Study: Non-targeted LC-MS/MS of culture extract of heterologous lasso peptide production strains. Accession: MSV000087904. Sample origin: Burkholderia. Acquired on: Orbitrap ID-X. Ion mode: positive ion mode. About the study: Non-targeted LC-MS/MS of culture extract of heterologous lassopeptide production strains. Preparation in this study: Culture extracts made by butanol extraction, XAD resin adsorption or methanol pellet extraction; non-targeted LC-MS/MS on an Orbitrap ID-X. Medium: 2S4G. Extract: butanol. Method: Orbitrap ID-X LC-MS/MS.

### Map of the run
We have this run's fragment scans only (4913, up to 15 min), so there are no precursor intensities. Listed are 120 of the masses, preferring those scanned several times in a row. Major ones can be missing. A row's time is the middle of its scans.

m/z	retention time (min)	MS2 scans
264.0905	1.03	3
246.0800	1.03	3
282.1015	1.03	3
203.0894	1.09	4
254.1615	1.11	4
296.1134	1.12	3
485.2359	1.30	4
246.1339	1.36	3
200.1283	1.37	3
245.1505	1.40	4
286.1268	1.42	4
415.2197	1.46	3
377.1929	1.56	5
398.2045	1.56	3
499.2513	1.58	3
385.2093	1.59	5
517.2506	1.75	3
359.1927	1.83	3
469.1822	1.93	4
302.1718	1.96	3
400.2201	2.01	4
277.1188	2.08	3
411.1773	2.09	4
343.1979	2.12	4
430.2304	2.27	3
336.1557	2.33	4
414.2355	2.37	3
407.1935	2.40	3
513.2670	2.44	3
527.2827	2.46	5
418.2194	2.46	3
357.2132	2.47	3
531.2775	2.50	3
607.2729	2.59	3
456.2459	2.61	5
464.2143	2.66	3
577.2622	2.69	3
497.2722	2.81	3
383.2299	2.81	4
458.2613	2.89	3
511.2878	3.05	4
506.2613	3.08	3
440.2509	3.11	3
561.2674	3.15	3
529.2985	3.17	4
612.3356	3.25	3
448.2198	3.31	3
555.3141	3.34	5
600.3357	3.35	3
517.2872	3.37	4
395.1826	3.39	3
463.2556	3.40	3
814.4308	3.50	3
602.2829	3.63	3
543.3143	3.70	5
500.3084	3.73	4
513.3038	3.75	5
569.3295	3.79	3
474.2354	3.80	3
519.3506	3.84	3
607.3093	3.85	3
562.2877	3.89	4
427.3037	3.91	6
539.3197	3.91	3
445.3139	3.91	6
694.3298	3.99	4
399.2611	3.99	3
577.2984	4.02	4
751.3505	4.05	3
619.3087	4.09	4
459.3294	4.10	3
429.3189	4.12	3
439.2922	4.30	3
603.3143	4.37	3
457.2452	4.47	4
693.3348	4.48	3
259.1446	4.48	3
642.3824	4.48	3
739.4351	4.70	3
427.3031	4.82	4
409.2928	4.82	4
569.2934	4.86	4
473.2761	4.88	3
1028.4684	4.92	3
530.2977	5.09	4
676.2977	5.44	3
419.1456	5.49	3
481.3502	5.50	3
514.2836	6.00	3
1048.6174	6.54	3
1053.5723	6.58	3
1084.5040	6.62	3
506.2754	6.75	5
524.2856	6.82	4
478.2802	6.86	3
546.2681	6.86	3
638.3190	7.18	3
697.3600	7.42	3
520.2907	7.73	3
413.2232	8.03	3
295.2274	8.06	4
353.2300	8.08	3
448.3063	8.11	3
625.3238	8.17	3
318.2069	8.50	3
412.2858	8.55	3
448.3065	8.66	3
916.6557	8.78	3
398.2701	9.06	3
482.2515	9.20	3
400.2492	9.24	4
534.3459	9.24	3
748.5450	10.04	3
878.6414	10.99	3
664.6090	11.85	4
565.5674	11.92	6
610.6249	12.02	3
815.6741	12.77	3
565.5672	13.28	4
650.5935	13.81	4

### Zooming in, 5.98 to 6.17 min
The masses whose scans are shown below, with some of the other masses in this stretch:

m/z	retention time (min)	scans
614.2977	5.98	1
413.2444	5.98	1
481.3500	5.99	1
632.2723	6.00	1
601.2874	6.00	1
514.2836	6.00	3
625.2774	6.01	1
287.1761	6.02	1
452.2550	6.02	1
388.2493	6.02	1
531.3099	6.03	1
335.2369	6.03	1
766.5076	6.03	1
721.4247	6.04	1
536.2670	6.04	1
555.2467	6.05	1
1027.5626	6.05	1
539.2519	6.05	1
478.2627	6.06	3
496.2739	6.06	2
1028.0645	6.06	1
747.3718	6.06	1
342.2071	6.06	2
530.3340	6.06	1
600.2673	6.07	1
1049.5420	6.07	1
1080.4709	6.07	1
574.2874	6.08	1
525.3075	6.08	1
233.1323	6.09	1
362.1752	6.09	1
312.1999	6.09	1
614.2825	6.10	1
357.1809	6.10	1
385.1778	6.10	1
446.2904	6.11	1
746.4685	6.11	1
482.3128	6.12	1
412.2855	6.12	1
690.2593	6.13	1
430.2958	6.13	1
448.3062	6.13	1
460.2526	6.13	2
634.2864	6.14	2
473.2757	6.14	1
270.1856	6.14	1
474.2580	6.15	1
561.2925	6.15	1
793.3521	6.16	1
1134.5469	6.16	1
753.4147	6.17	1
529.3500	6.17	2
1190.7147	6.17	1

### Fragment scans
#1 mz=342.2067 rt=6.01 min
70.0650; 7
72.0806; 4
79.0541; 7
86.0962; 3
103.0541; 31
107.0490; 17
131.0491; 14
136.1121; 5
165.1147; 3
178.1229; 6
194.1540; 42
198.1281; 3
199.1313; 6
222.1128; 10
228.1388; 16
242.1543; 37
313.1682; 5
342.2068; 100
Composition C21H28NO3+; not identified further. (p = 0.99).
Annotated peaks:
- 342.2068 C21H28NO3+ precursor
- 313.1682 C19H23NO3+•
- 242.1543 C16H20NO+
- 228.1388 C15H18NO+
- 222.1128 C12H16NO3+
- 198.1281 C14H16N+
- 194.1540 C12H20NO+
- 178.1229 C11H16NO+
- 136.1121 C9H14N+
- 131.0491 C9H7O+
- 107.0490 C7H7O+
- 103.0541 C8H7+
- 86.0962 C5H12N+
- 79.0541 C6H7+
- 72.0806 C4H10N+
- 70.0650 C4H8N+

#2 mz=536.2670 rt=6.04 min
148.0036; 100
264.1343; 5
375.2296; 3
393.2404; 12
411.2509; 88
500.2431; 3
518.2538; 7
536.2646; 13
Level 2: C26H43NO7S | [M+Na]+ | CC(CCC(=O)NCCS(=O)(=O)O)C1CCC2C3C(O)CC4CC(=O)CCC4(C)C3CC(O)C12C.
Annotated peaks:
- 536.2646 C26H43NNaO7S+ precursor
- 411.2509 C24H36NaO4+

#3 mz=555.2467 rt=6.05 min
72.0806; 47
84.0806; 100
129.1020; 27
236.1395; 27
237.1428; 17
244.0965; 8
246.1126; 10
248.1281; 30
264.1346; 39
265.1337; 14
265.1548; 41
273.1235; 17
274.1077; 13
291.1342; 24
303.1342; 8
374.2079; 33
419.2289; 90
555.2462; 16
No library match. Ranked ion formulas (unconfirmed): C29H31N8O4+ 0.19. By mass alone: 129.1020 C6H13N2O+, 84.0806 C5H10N+, 72.0806 C4H10N+. Commonly read as 84.0806 (lysine or pipecolate immonium), though other structures fit.

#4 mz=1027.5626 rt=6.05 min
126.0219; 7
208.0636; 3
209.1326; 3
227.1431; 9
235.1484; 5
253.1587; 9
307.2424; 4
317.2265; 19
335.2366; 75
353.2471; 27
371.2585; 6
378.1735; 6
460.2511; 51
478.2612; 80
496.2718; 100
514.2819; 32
Elutes with scan 2, and the two masses fit one molecule, C26H43NO7S, as [M+Na]+ there and [2M+H]+ here. That would make the ion C52H87N2O14S2+.
Annotated peaks:
- 460.2511 C26H38NO4S+
- 378.1735 C20H28NO4S+
- 371.2585 C24H35O3+
- 227.1431 C16H19O+
- 126.0219 C2H8NO3S+

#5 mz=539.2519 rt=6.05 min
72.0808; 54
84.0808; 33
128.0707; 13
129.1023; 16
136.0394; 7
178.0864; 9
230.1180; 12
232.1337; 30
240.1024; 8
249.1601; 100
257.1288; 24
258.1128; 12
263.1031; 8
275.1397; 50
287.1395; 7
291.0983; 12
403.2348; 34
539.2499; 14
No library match. Ranked ion formulas (unconfirmed): C28H35N4O7+ 0.08. By mass alone: 129.1023 C6H13N2O+, 128.0707 C6H10NO2+, 84.0808 C5H10N+, 72.0808 C4H10N+. Commonly read as 84.0808 (lysine or pipecolate immonium), though other structures fit.

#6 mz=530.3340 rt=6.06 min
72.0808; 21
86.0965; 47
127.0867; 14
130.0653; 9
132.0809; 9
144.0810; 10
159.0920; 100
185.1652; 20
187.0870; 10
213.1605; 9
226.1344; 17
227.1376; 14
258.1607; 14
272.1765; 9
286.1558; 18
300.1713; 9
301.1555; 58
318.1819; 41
C28H44N5O5+; most likely C28H43N5O5 as [M+H]+. No structure assigned. (p = 0.96).
Annotated peaks:
- 318.1819 C17H24N3O3+
- 301.1555 C17H21N2O3+
- 300.1713 C17H22N3O2+
- 286.1558 C16H20N3O2+
- 272.1765 C16H22N3O+
- 258.1607 C15H20N3O+
- 227.1376 C9H17N5O2+•
- 226.1344 C14H16N3+
- 213.1605 C11H21N2O2+
- 187.0870 C11H11N2O+
- 185.1652 C10H21N2O+
- 159.0920 C10H11N2+
- 144.0810 C10H10N+
- 132.0809 C9H10N+
- 130.0653 C9H8N+
- 127.0867 C6H11N2O+
- 86.0965 C5H12N+
- 72.0808 C4H10N+

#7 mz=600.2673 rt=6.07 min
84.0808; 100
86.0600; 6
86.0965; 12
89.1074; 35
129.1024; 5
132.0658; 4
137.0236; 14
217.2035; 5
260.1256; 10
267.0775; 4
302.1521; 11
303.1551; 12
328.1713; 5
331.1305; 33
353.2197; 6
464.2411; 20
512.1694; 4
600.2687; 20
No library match. No confident formula. By mass alone: 89.1074 C4H13N2+, 86.0965 C5H12N+, 86.0600 C4H8NO+, 84.0808 C5H10N+. Commonly read as 84.0808 (lysine or pipecolate immonium), though other structures fit.

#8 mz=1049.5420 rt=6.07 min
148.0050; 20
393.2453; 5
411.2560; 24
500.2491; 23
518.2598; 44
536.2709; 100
Comes out with scan 2, and the two masses fit one molecule, C26H43NO7S, as [M+Na]+ there and [2M+Na]+ here. That would make the ion C52H86N2NaO14S2+.

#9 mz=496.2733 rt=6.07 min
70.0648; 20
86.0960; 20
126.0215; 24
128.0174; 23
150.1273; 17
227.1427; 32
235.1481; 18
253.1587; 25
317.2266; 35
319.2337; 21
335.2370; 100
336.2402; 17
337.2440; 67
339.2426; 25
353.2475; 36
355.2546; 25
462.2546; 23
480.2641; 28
Composition C26H42NO6S+; not identified further. (p = 0.99).
Annotated peaks:
- 353.2475 C24H33O2+
- 337.2440 C20H35NOS+•
- 335.2370 C24H31O+
- 319.2337 C20H33NS+•
- 317.2266 C24H29+
- 253.1587 C18H21O+
- 235.1481 C18H19+
- 227.1427 C16H19O+
- 150.1273 C10H16N+
- 128.0174 C5H6NOS+
- 126.0215 C2H8NO3S+
- 86.0960 C5H12N+
- 70.0648 C4H8N+

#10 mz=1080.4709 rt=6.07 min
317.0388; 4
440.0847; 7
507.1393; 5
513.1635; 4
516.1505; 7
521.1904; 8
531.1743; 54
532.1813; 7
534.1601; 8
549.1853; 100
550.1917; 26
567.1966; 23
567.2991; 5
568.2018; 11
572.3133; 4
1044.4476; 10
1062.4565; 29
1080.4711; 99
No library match. No confident formula. Mass differences fit H2O to 1062.4565, 2 H2O to 1044.4476.

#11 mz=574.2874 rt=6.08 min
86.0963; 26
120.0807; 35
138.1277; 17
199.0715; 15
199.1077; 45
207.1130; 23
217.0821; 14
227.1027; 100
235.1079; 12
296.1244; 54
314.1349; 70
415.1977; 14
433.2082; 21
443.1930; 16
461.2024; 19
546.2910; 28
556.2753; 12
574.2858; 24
C28H40N5O8+; most likely C28H39N5O8 as [M+H]+. No structure assigned. (p = 0.99).
Possible structures for C28H39N5O8 [M+H]+ (probability):
- 0.09 CCC(C)C1NC(=O)C(Cc2ccccc2)NC(=O)C(CO)NC(=O)C(CCC(=O)O)NC(=O)C2CCCN2C1=O (in silico)
- 0.03 CC(C)CC1NC(=O)C(Cc2ccccc2)NC(=O)C(CO)NC(=O)C(CCC(=O)O)NC(=O)C2CCCN2C1=O (in silico)
- 0.88 not listed
Annotated peaks:
- 574.2858 C28H40N5O8+ precursor
- 556.2753 C28H38N5O7+ loss of H2O
- 546.2910 C27H40N5O7+ loss of CO
- 461.2024 C22H29N4O7+
- 443.1930 C22H27N4O6+
- 433.2082 C21H29N4O6+
- 415.1977 C21H27N4O5+
- 314.1349 C13H20N3O6+
- 296.1244 C13H18N3O5+
- 235.1079 C12H15N2O3+
- 227.1027 C10H15N2O4+
- 217.0821 C8H13N2O5+
- 207.1130 C11H15N2O2+
- 199.1077 C9H15N2O3+
- 199.0715 C8H11N2O4+
- 138.1277 C9H16N+
- 120.0807 C8H10N+
- 86.0963 C5H12N+

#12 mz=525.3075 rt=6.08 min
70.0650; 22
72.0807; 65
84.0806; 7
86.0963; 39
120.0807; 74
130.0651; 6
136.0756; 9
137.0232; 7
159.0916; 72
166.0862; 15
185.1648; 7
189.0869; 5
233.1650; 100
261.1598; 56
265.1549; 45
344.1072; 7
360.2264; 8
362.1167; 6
C29H41N4O5+; most likely C29H40N4O5 as [M+H]+. No structure assigned. (p = 0.94).
Annotated peaks:
- 265.1549 C14H21N2O3+
- 261.1598 C15H21N2O2+
- 233.1650 C14H21N2O+
- 189.0869 C7H13N2O4+
- 185.1648 C10H21N2O+
- 166.0862 C9H12NO2+
- 159.0916 C10H11N2+
- 137.0232 C7H5O3+
- 136.0756 C8H10NO+
- 130.0651 C9H8N+
- 120.0807 C8H10N+
- 86.0963 C5H12N+
- 84.0806 C5H10N+
- 72.0807 C4H10N+
- 70.0650 C4H8N+

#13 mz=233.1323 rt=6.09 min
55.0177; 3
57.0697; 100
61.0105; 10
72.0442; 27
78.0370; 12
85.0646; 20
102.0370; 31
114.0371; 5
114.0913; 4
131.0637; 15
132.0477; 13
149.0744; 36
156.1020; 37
C10H21N2O2S+; most likely C10H20N2O2S as [M+H]+. No structure assigned. (p = 0.98). Likely class: Carboxylic acids and derivatives.
Possible structures for C10H20N2O2S [M+H]+ (probability):
- 0.15 CCC(C)C(=O)NCCC(=O)NCCS (in silico)
- 0.85 not listed
Annotated peaks:
- 156.1020 C8H14NO2+ loss of C2H7NS
- 149.0744 C5H13N2OS+ loss of C5H8O
- 132.0477 C5H10NOS+
- 131.0637 C5H11N2S+
- 114.0913 C6H12NO+
- 114.0371 C5H8NS+
- 102.0370 C4H8NS+
- 85.0646 C5H9O+
- 78.0370 C2H8NS+
- 72.0442 C3H6NO+
- 61.0105 C2H5S+
- 57.0697 C4H9+

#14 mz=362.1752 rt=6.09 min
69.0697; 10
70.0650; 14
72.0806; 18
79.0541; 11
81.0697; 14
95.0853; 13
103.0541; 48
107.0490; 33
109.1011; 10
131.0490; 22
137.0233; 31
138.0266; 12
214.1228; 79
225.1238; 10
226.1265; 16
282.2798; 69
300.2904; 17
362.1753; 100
C23H24NO3+; most likely C23H23NO3 as [M+H]+. No structure assigned. (p = 0.81).
Annotated peaks:
- 362.1753 C23H24NO3+ precursor
- 214.1228 C14H16NO+
- 137.0233 C7H5O3+
- 131.0490 C9H7O+
- 109.1011 C8H13+
- 107.0490 C7H7O+
- 103.0541 C8H7+
- 95.0853 C7H11+
- 81.0697 C6H9+
- 79.0541 C6H7+
- 72.0806 C4H10N+
- 70.0650 C4H8N+
- 69.0697 C5H9+

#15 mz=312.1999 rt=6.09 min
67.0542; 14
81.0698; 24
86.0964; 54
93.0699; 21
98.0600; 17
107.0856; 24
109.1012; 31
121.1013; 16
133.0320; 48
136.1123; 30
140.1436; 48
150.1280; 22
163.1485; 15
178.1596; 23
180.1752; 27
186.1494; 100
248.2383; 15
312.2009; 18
Ion formula probably C17H30NO2S+. (p = 0.59).
Annotated peaks:
- 312.2009 C17H30NO2S+ precursor
- 248.2383 C17H30N+ loss of O2S
- 186.1494 C10H20NO2+
- 180.1752 C12H22N+
- 178.1596 C12H20N+
- 163.1485 C12H19+
- 150.1280 C10H16N+
- 140.1436 C9H18N+
- 136.1123 C9H14N+
- 133.0320 C5H9O2S+
- 121.1013 C9H13+
- 109.1012 C8H13+
- 107.0856 C8H11+
- 98.0600 C5H8NO+
- 93.0699 C7H9+
- 86.0964 C5H12N+
- 81.0698 C6H9+
- 67.0542 C5H7+

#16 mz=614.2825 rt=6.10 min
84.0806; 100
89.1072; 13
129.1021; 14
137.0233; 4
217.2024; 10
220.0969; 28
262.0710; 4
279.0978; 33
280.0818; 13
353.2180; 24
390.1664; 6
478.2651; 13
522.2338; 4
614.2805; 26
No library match. Ranked ion formulas (unconfirmed): C30H40N5O9+ 0.13. By mass alone: 129.1021 C6H13N2O+, 89.1072 C4H13N2+, 84.0806 C5H10N+. Commonly read as 84.0806 (lysine or pipecolate immonium), though other structures fit.

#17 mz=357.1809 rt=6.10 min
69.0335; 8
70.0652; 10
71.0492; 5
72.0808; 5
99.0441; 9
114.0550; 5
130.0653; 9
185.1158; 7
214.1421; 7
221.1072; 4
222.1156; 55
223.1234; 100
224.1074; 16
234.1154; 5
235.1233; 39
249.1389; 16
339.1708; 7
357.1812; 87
C20H25N2O4+; most likely C20H24N2O4 as [M+H]+. No structure assigned. (p = 0.83).
Annotated peaks:
- 357.1812 C20H25N2O4+ precursor
- 339.1708 C20H23N2O3+ loss of H2O
- 249.1389 C17H17N2+
- 235.1233 C16H15N2+
- 224.1074 C15H14NO+
- 223.1234 C15H15N2+
- 222.1156 C15H14N2+•
- 221.1072 C15H13N2+
- 130.0653 C9H8N+
- 114.0550 C5H8NO2+
- 99.0441 C5H7O2+
- 72.0808 C4H10N+
- 71.0492 C4H7O+
- 70.0652 C4H8N+
- 69.0335 C4H5O+

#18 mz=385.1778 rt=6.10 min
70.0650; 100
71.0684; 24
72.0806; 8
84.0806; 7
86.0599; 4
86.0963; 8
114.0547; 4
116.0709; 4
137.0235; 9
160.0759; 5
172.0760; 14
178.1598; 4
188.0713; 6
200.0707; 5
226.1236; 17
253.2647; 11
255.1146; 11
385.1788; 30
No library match. No confident formula. By mass alone: 86.0963 C5H12N+, 84.0806 C5H10N+, 72.0806 C4H10N+, 70.0650 C4H8N+. Commonly read as 70.0650 (proline immonium), though other structures fit.

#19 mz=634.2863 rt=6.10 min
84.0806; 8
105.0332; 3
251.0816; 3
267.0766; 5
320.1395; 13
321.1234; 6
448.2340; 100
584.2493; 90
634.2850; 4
Ion formula probably C31H41N5NaO8+. This ion alone may not settle the call. (p = 0.52).
Annotated peaks:
- 634.2850 C31H41N5NaO8+ precursor
- 321.1234 C19H17N2O3+
- 320.1395 C19H18N3O2+
- 267.0766 C15H11N2O3+
- 84.0806 C5H10N+

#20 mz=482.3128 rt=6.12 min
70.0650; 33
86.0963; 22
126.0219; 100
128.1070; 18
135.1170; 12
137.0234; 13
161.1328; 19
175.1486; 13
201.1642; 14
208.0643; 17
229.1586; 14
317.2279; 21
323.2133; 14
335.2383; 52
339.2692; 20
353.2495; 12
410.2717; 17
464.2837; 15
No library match. No confident formula. By mass alone: 161.1328 C12H17+, 135.1170 C10H15+, 128.1070 C7H14NO+, 86.0963 C5H12N+, 70.0650 C4H8N+. Commonly read as 86.0963 (leucine or isoleucine immonium), 70.0650 (proline immonium), though other structures fit.

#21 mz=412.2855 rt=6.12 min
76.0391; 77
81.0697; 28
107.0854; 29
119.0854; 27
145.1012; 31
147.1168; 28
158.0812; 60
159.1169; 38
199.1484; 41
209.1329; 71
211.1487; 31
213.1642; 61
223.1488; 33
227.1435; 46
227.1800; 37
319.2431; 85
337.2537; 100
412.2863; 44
Composition C26H38NO3+; not identified further. (p = 0.99). Likely class: Steroids and steroid derivatives.
Annotated peaks:
- 412.2863 C26H38NO3+ precursor
- 337.2537 C24H33O+ loss of C2H5NO2
- 319.2431 C24H31+ loss of C2H7NO3
- 227.1800 C17H23+
- 227.1435 C16H19O+
- 223.1488 C17H19+
- 213.1642 C16H21+
- 211.1487 C16H19+
- 209.1329 C16H17+
- 199.1484 C15H19+
- 159.1169 C12H15+
- 158.0812 C7H12NO3+
- 147.1168 C11H15+
- 145.1012 C11H13+
- 119.0854 C9H11+
- 107.0854 C8H11+
- 81.0697 C6H9+
- 76.0391 C2H6NO2+

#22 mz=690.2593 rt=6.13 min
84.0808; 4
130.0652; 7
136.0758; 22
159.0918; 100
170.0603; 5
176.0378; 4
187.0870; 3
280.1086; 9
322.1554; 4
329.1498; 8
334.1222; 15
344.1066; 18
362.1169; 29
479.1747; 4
C35H40N5O8S+; most likely C35H39N5O8S as [M+H]+. No structure assigned. (p = 0.98).
Possible structures for C35H39N5O8S [M+H]+ (probability):
- 0.15 CS(=O)CCC(NC=O)C(=O)NC(Cc1c[nH]c2ccccc12)C(=O)NC(Cc1ccc(O)cc1)C(=O)NC(Cc1ccccc1)C(=O)O (in silico)
- 0.85 not listed
Annotated peaks:
- 176.0378 C6H10NO3S+
- 159.0918 C10H11N2+
- 136.0758 C8H10NO+
- 130.0652 C9H8N+

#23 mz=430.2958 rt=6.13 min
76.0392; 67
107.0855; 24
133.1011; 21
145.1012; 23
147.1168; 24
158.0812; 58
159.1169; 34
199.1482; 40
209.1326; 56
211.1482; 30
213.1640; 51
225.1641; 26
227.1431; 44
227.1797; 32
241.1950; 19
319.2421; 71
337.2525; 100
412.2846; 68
C26H43NO6, seen as [M+H-2H2O]+. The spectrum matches glycocholic acid, CC(CCC(O)=NCC(=O)O)C1CCC2C3C(O)CC4CC(O)CCC4(C)C3CC(O)C12C (MSI level 2).
Annotated peaks:
- 412.2846 C26H38NO3+ loss of H2O
- 337.2525 C24H33O+ loss of C2H7NO3
- 319.2421 C24H31+
- 241.1950 C18H25+
- 227.1797 C17H23+
- 227.1431 C16H19O+
- 225.1641 C17H21+
- 213.1640 C16H21+
- 211.1482 C16H19+
- 209.1326 C16H17+
- 199.1482 C15H19+
- 159.1169 C12H15+
- 158.0812 C7H12NO3+ (piece *C(C)CCC(O)=NCC(=O)O)
- 147.1168 C11H15+
- 145.1012 C11H13+
- 133.1011 C10H13+
- 107.0855 C8H11+
- 76.0392 C2H6NO2+

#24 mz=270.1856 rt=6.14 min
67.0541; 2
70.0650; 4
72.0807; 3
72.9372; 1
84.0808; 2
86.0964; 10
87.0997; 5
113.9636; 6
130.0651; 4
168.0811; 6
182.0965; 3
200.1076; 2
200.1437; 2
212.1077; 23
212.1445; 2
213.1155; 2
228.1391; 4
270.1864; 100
C18H24NO+; most likely C18H23NO as [M+H]+. No structure assigned. (p = 0.84).
Annotated peaks:
- 270.1864 C18H24NO+ precursor
- 228.1391 C15H18NO+ loss of C3H6
- 212.1077 C14H14NO+ loss of C4H10
- 200.1437 C14H18N+ loss of C4H6O
- 200.1076 C13H14NO+ loss of C5H10
- 182.0965 C13H12N+ loss of C5H12O
- 168.0811 C12H10N+
- 130.0651 C9H8N+
- 86.0964 C5H12N+
- 84.0808 C5H10N+
- 72.0807 C4H10N+
- 70.0650 C4H8N+
- 67.0541 C5H7+

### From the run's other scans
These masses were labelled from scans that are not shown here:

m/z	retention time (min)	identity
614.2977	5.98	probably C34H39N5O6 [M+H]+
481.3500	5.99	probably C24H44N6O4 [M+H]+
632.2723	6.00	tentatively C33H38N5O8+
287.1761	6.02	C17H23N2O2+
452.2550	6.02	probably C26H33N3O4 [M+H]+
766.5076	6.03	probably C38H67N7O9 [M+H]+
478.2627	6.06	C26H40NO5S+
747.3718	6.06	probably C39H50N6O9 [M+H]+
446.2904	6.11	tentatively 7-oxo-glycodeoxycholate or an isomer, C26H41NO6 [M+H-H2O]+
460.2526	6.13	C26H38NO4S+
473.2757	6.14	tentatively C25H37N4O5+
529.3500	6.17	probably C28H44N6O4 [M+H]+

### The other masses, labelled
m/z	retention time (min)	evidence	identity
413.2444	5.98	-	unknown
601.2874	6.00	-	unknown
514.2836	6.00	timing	probably [M+H]+ of the molecule that gives 536.2670 (C26H43NO7S)
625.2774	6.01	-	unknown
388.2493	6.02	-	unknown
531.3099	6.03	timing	probably [M+NH4]+ of the molecule that gives 536.2670 (C26H43NO7S)
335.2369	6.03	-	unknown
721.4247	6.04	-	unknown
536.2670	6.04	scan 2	putatively CC(CCC(=O)NCCS(=O)(=O)O)C1CCC2C3C(O)CC4CC(=O)CCC4(C)C3CC(O)C12C, C26H43NO7S [M+Na]+
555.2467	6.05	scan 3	unknown
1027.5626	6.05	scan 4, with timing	probably [2M+H]+ of the molecule that gives 536.2670 (C26H43NO7S)
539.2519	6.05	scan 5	unknown
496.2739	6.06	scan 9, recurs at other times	C26H42NO6S+ (perhaps background, or a peak's tail)
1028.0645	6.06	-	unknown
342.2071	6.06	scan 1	C21H28NO3+
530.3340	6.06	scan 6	probably C28H43N5O5 [M+H]+
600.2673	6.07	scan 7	unknown
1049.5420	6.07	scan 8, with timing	probably [2M+Na]+ of the molecule that gives 536.2670 (C26H43NO7S)
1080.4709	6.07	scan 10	unknown
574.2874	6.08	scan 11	probably C28H39N5O8 [M+H]+
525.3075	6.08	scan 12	probably C29H40N4O5 [M+H]+
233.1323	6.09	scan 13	probably C10H20N2O2S [M+H]+
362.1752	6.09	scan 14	probably C23H23NO3 [M+H]+
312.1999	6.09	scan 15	tentatively C17H30NO2S+
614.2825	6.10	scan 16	unknown
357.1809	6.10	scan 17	probably C20H24N2O4 [M+H]+
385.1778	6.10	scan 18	unknown
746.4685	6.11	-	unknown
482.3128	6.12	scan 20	unknown
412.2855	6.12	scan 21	C26H38NO3+
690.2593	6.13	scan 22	probably C35H39N5O8S [M+H]+
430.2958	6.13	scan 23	putatively glycocholic acid, C26H43NO6 [M+H-2H2O]+
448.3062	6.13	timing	probably [M+H-H2O]+ of the molecule that gives 430.2958 (putatively glycocholic acid)
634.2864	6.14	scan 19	tentatively C31H41N5NaO8+
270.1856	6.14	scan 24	probably C18H23NO [M+H]+
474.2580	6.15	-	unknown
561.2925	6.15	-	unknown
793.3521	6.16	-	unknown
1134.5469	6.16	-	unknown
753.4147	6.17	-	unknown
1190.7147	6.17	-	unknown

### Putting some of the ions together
- At 6.04 min, 5 masses probably come from one molecule, putatively CC(CCC(=O)NCCS(=O)(=O)O)C1CCC2C3C(O)CC4CC(=O)CCC4(C)C3CC(O)C12C (C26H43NO7S): 536.2670 [M+Na]+, 514.2836 [M+H]+, 531.3099 [M+NH4]+, 1027.5626 [2M+H]+ and 1049.5420 [2M+Na]+.
- At 6.13 min, 2 masses probably come from one molecule, putatively glycocholic acid (C26H43NO6): 430.2958 [M+H-2H2O]+ and 448.3062 [M+H-H2O]+.